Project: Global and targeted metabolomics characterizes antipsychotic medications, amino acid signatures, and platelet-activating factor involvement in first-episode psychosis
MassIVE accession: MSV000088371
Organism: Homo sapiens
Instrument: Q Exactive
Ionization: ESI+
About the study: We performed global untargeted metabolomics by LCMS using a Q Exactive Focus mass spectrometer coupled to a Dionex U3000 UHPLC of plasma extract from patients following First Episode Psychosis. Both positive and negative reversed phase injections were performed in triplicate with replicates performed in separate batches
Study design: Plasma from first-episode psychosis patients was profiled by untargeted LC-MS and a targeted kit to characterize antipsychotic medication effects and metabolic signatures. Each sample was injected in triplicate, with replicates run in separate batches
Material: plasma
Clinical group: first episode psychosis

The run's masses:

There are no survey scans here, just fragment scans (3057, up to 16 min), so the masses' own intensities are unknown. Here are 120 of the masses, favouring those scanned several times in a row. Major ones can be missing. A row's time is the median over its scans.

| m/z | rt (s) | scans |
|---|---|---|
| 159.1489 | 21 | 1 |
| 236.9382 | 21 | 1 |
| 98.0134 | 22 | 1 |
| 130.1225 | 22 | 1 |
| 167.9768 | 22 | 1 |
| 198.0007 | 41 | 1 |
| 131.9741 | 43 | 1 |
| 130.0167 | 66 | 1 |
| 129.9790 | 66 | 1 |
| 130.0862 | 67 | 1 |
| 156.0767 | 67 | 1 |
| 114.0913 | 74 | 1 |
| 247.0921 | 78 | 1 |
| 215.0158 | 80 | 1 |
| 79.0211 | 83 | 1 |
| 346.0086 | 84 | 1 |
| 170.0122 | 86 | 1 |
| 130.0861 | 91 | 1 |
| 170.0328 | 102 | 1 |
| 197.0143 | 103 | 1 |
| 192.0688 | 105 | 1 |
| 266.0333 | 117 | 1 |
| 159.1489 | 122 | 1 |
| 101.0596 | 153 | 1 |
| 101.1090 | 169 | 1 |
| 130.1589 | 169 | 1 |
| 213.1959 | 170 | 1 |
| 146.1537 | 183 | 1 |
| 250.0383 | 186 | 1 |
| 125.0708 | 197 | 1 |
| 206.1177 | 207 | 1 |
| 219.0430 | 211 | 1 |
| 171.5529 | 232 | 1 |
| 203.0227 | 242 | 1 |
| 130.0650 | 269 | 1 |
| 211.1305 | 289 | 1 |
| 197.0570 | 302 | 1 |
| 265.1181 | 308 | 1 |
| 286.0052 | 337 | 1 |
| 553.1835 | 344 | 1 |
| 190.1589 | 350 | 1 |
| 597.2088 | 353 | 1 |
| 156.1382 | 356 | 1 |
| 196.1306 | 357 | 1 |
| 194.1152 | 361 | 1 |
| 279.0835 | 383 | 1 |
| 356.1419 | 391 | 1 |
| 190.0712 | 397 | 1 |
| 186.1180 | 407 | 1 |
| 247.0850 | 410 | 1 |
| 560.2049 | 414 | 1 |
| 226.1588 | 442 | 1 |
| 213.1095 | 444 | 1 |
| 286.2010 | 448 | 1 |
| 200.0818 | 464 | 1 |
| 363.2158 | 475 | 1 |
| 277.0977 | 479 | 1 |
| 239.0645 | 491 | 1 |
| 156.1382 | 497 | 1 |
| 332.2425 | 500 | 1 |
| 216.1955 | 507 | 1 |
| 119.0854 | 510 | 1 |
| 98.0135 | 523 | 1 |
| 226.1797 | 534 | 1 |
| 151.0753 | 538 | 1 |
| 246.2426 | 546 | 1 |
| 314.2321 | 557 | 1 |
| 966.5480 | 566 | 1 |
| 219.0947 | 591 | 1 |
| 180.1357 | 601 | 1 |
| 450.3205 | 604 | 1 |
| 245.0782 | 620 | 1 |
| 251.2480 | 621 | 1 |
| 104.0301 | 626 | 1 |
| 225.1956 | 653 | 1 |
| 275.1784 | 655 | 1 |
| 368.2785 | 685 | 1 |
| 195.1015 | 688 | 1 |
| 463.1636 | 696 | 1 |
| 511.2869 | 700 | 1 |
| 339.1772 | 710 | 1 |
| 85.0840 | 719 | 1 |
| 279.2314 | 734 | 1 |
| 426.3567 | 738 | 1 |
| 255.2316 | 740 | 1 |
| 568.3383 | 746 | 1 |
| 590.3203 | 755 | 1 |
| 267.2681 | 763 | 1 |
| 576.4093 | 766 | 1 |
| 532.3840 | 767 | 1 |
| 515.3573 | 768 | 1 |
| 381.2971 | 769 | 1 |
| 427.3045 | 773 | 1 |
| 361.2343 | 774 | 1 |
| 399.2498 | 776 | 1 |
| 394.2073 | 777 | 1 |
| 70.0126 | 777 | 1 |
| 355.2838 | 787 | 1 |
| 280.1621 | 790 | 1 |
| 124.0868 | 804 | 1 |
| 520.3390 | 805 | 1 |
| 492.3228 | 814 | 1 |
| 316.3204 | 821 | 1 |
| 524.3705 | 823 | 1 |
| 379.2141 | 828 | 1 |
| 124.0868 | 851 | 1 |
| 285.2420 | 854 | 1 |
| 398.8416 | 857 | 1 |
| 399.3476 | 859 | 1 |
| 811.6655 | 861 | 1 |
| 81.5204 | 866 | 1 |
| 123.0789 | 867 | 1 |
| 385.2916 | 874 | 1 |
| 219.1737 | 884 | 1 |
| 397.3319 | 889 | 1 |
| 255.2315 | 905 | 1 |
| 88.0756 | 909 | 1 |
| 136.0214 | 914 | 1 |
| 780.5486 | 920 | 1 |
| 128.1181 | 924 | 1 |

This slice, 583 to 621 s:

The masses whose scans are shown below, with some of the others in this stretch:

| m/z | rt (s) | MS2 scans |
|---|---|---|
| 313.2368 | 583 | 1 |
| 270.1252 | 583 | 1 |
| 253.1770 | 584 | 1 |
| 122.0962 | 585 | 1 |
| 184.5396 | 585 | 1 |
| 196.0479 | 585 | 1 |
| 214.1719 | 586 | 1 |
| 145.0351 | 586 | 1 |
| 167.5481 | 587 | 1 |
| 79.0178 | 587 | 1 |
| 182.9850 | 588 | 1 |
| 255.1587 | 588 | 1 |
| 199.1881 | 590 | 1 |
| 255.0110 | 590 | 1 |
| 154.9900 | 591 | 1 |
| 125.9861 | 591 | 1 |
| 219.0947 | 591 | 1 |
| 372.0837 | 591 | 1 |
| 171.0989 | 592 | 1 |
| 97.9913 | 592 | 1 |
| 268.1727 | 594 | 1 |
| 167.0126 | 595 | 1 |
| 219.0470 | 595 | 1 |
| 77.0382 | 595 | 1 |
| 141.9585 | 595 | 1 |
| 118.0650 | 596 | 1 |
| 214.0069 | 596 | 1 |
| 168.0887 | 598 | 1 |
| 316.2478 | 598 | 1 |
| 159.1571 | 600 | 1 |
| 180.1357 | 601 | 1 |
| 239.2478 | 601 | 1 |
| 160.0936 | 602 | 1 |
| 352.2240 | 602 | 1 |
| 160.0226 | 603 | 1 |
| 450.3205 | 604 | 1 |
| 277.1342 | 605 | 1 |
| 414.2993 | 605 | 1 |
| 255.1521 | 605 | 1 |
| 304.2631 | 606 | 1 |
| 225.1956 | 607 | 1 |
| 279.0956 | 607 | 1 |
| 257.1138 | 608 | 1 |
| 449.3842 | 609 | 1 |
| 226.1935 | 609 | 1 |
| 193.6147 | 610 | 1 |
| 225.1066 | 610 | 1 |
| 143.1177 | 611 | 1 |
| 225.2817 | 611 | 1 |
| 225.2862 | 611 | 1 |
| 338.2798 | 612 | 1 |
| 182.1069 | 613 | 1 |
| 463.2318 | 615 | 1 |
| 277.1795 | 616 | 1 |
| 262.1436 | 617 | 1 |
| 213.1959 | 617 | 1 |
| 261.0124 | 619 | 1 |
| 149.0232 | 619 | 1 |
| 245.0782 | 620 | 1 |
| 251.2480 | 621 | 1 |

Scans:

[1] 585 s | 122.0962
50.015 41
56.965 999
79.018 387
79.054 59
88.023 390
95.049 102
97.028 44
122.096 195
Tentative composition C8H12N+. This spectrum alone may not be enough to confirm it. Much of the strong signal is not assigned to this ion.

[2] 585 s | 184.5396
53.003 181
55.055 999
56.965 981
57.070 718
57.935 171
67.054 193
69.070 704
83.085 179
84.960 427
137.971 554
Reads as inorganic or metal-containing ion. A better scan would help confirm this.

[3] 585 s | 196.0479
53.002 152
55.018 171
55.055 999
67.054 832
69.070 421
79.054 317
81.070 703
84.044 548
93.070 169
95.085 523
By mass alone: 84.044 C4H6NO+, 55.018 C3H3O+. Often a marker: 84.044 (glutamate or glutamine fragment); isomers are possible. Formula: undetermined. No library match.

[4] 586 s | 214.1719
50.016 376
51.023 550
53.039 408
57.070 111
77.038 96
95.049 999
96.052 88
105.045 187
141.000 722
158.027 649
Formula: undetermined. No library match.

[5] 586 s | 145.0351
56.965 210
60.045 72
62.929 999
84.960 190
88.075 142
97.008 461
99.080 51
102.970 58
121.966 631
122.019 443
Formula: undetermined. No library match.

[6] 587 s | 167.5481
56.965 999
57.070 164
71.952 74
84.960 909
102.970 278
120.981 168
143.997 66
Reads as inorganic or metal-containing ion.

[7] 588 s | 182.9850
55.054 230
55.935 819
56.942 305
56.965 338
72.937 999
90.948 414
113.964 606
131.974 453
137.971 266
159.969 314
Reads as inorganic or metal-containing ion.

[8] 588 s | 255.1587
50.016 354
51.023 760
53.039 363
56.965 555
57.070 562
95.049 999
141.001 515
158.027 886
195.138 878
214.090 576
C14H23O4+; most likely C14H22O4 as [M+H]+. No structure assigned.
Peaks: m/z 195.138 C12H19O2+; m/z 95.049 C6H7O+; m/z 57.070 C4H9+; m/z 53.039 C4H5+; m/z 51.023 C4H3+; m/z 50.016 C4H2+•

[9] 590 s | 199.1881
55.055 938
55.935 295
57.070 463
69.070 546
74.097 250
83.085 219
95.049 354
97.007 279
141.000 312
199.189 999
C12H24NO+; most likely C12H23NO as [M+H]+. No structure assigned. What was isolated is the M+1 isotope of that ion.

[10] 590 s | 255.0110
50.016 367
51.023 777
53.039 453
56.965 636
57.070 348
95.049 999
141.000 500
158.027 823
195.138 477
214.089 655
By mass alone: 53.039 C4H5+, 51.023 C4H3+. Formula: undetermined. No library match.

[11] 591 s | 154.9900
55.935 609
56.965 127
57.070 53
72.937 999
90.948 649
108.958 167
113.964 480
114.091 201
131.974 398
Reads as inorganic or metal-containing ion.

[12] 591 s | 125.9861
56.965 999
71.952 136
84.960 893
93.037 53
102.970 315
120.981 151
Reads as inorganic or metal-containing ion.

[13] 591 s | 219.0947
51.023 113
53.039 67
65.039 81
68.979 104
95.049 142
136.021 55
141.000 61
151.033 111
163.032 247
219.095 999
Precursor loses C4H8 to 163.032, C5H8 to 151.033. By mass alone: 65.039 C5H5+, 53.039 C4H5+, 51.023 C4H3+. Formula: undetermined. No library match.

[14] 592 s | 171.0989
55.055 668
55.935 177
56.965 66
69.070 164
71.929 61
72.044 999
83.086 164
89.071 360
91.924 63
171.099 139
Formula: undetermined. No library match.

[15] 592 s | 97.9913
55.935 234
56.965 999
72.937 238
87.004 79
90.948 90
Reads as inorganic or metal-containing ion.

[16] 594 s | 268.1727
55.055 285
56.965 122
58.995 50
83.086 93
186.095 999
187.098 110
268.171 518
Ranked ion formulas (unconfirmed): C15H26NOS+, score 0.70. The first would be C15H25NOS as [M+H]+. Assuming C15H26NOS+: peaks explained: 186.095 C9H16NOS+, 83.086 C6H11+, 58.995 C2H3S+, 55.055 C4H7+. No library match.

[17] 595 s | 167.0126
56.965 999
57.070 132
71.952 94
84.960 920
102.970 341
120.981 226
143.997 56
Reads as inorganic or metal-containing ion.

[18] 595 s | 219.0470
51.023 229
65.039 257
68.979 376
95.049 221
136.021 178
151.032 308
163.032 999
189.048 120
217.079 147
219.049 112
Ion formula C12H11O2S+; adduct and structure open. A better scan would help confirm this.

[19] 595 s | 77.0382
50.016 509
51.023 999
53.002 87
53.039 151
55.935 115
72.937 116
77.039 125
Tentative composition C6H5+.
Peaks: m/z 77.039 C6H5+ precursor; m/z 51.023 C4H3+; m/z 50.016 C4H2+•

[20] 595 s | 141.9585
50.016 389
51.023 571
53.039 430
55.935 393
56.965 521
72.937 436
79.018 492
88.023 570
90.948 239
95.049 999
Probably not a sample metabolite as such: iron adduct ion, FeC3H4NO2+.

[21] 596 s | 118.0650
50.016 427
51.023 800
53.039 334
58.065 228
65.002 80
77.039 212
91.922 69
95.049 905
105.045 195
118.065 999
Ion formula C8H8N+; adduct and structure open.
Peaks: m/z 118.065 C8H8N+ precursor; m/z 77.039 C6H5+; m/z 53.039 C4H5+; m/z 51.023 C4H3+; m/z 50.016 C4H2+•

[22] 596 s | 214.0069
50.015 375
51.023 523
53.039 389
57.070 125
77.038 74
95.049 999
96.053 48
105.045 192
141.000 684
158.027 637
Formula: undetermined. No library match.

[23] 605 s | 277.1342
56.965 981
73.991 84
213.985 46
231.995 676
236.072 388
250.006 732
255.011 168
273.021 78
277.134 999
Probably not a sample metabolite as such: calcium adduct ion, CaC14H23NO2+.

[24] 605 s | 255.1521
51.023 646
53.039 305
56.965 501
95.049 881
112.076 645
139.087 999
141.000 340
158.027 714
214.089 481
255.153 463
By mass alone: 139.087 C7H11N2O+, 112.076 C6H10NO+, 95.049 C6H7O+, 53.039 C4H5+, 51.023 C4H3+. Formula: undetermined. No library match.

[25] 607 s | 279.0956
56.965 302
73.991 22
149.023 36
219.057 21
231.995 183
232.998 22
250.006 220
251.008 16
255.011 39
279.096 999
Ion formula C12H20N2NaS2+; adduct and structure open. Another ion of the same compound would help confirm this.

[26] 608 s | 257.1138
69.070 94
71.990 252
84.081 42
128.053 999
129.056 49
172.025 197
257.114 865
[M+H]+ of C12H20N2S2; best candidate, uncertain: 1,2-di(piperidin-1-yl)ethane-1,2-dithione, S=C(C(=S)N1CCCCC1)N1CCCCC1.
Peaks: m/z 257.114 C12H21N2S2+ precursor; m/z 172.025 C7H10NS2+; m/z 128.053 C6H10NS+; m/z 84.081 C5H10N+; m/z 71.990 C2H2NS+; m/z 69.070 C5H9+
Chance of each structure for C12H20N2S2 [M+H]+: 1,2-di(piperidin-1-yl)ethane-1,2-dithione, S=C(C(=S)N1CCCCC1)N1CCCCC1 0.56; none of these 0.44

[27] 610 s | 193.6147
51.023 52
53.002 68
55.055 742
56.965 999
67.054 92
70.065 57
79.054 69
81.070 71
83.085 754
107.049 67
Formula: undetermined. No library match.

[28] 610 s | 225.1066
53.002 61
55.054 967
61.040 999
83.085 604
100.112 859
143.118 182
By mass alone: 100.112 C6H14N+, 83.085 C6H11+, 55.054 C4H7+. Formula: undetermined. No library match.

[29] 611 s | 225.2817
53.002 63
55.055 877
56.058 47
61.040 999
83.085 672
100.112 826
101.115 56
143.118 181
Formula: undetermined. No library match.

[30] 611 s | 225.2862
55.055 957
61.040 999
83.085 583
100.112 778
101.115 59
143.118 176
Formula: undetermined. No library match.

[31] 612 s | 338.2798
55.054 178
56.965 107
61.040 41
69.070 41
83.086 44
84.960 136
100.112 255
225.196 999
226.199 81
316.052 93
Tentative composition C19H36N3O2+.
Peaks: m/z 225.196 C13H25N2O+; m/z 100.112 C6H14N+; m/z 83.086 C6H11+; m/z 69.070 C5H9+; m/z 55.054 C4H7+

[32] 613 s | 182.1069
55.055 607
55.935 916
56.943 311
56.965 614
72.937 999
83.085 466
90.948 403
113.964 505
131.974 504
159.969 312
Formula: undetermined. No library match.

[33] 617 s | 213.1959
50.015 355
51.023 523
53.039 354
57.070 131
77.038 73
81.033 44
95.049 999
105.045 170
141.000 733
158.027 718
Tentative composition C12H25N2O+. Another ion of the same compound would help confirm this.
Peaks: m/z 95.049 C6H7O+; m/z 81.033 C5H5O+; m/z 77.038 C6H5+; m/z 57.070 C4H9+; m/z 53.039 C4H5+; m/z 51.023 C4H3+; m/z 50.015 C4H2+•

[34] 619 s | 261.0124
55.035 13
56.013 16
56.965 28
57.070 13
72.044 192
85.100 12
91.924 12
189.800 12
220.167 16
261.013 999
By mass alone: 57.070 C4H9+, 56.013 C2H2NO+. Formula: undetermined. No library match.

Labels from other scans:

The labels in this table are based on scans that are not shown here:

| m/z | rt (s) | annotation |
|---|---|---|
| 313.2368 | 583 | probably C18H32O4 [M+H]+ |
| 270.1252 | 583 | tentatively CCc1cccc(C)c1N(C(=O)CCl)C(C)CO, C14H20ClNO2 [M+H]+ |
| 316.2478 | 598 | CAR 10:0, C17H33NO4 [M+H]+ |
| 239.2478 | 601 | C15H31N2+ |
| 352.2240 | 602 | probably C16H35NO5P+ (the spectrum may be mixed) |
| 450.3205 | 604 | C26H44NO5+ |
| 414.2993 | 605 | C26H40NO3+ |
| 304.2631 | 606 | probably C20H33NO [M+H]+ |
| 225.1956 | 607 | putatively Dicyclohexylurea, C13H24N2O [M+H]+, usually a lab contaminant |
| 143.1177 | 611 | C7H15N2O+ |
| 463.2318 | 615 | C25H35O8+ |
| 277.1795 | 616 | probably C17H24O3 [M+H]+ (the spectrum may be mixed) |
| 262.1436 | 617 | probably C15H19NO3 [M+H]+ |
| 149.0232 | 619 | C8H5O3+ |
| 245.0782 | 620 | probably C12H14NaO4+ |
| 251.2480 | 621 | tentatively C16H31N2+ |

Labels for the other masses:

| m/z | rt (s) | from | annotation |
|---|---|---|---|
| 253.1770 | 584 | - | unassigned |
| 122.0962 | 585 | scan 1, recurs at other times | tentatively C8H12N+ (the spectrum may be mixed) (perhaps background, or a peak's tail) |
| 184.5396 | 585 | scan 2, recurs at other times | probably an inorganic or metal-containing ion (perhaps background, or a peak's tail) |
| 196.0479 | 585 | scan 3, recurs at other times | unassigned (perhaps background, or a peak's tail) |
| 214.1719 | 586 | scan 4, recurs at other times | unassigned (perhaps background, or a peak's tail) |
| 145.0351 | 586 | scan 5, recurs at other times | unassigned (perhaps background, or a peak's tail) |
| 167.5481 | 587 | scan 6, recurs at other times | probably an inorganic or metal-containing ion (perhaps background, or a peak's tail) |
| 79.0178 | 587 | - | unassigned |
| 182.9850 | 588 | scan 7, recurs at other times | probably an inorganic or metal-containing ion (perhaps background, or a peak's tail) |
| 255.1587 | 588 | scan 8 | probably C14H22O4 [M+H]+ |
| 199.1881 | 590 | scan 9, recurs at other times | perhaps an isotope peak of C12H24NO+ (perhaps background, or a peak's tail) |
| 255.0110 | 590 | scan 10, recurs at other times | unassigned (perhaps background, or a peak's tail) |
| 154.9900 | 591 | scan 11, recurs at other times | probably an inorganic or metal-containing ion (perhaps background, or a peak's tail) |
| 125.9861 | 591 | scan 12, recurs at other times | probably an inorganic or metal-containing ion (perhaps background, or a peak's tail) |
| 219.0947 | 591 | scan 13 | unassigned |
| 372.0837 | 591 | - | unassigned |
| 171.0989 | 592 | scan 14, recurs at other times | unassigned (perhaps background, or a peak's tail) |
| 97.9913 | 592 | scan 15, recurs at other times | probably an inorganic or metal-containing ion (perhaps background, or a peak's tail) |
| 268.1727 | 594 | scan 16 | unassigned |
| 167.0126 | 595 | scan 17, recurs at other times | probably an inorganic or metal-containing ion (perhaps background, or a peak's tail) |
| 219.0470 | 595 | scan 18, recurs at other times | probably C12H11O2S+ (perhaps background, or a peak's tail) |
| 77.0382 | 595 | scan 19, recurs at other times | tentatively C6H5+ (perhaps background, or a peak's tail) |
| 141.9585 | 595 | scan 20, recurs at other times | probably an iron adduct ion (perhaps background, or a peak's tail) |
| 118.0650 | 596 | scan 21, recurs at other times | C8H8N+ (perhaps background, or a peak's tail) |
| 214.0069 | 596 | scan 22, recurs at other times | unassigned (perhaps background, or a peak's tail) |
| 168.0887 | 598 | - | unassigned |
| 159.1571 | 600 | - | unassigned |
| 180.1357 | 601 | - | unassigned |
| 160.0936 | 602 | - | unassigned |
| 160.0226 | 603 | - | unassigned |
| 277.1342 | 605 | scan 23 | probably a calcium adduct ion |
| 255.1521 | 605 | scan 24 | unassigned |
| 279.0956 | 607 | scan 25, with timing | probably [M+Na]+ of the molecule that gives 257.1138 (tentatively 1,2-di(piperidin-1-yl)ethane-1,2-dithione) |
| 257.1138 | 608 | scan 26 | tentatively 1,2-di(piperidin-1-yl)ethane-1,2-dithione, C12H20N2S2 [M+H]+ |
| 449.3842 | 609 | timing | probably [2M+H]+ of the molecule that gives 225.1956 (putatively Dicyclohexylurea), usually a lab contaminant |
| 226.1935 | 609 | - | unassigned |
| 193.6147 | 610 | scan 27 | unassigned |
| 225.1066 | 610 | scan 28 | unassigned |
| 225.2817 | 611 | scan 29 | unassigned |
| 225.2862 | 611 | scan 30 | unassigned |
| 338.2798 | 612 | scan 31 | tentatively C19H36N3O2+ |
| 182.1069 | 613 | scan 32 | unassigned |
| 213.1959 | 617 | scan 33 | tentatively C12H25N2O+ |
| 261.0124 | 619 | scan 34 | unassigned |

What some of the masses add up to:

- At 607 s, 2 masses probably come from one molecule, putatively Dicyclohexylurea (C13H24N2O), usually a lab contaminant: 225.1956 [M+H]+ and 449.3842 [2M+H]+.
- At 608 s, 2 masses probably come from one molecule, tentatively 1,2-di(piperidin-1-yl)ethane-1,2-dithione (C12H20N2S2): 257.1138 [M+H]+ and 279.0956 [M+Na]+.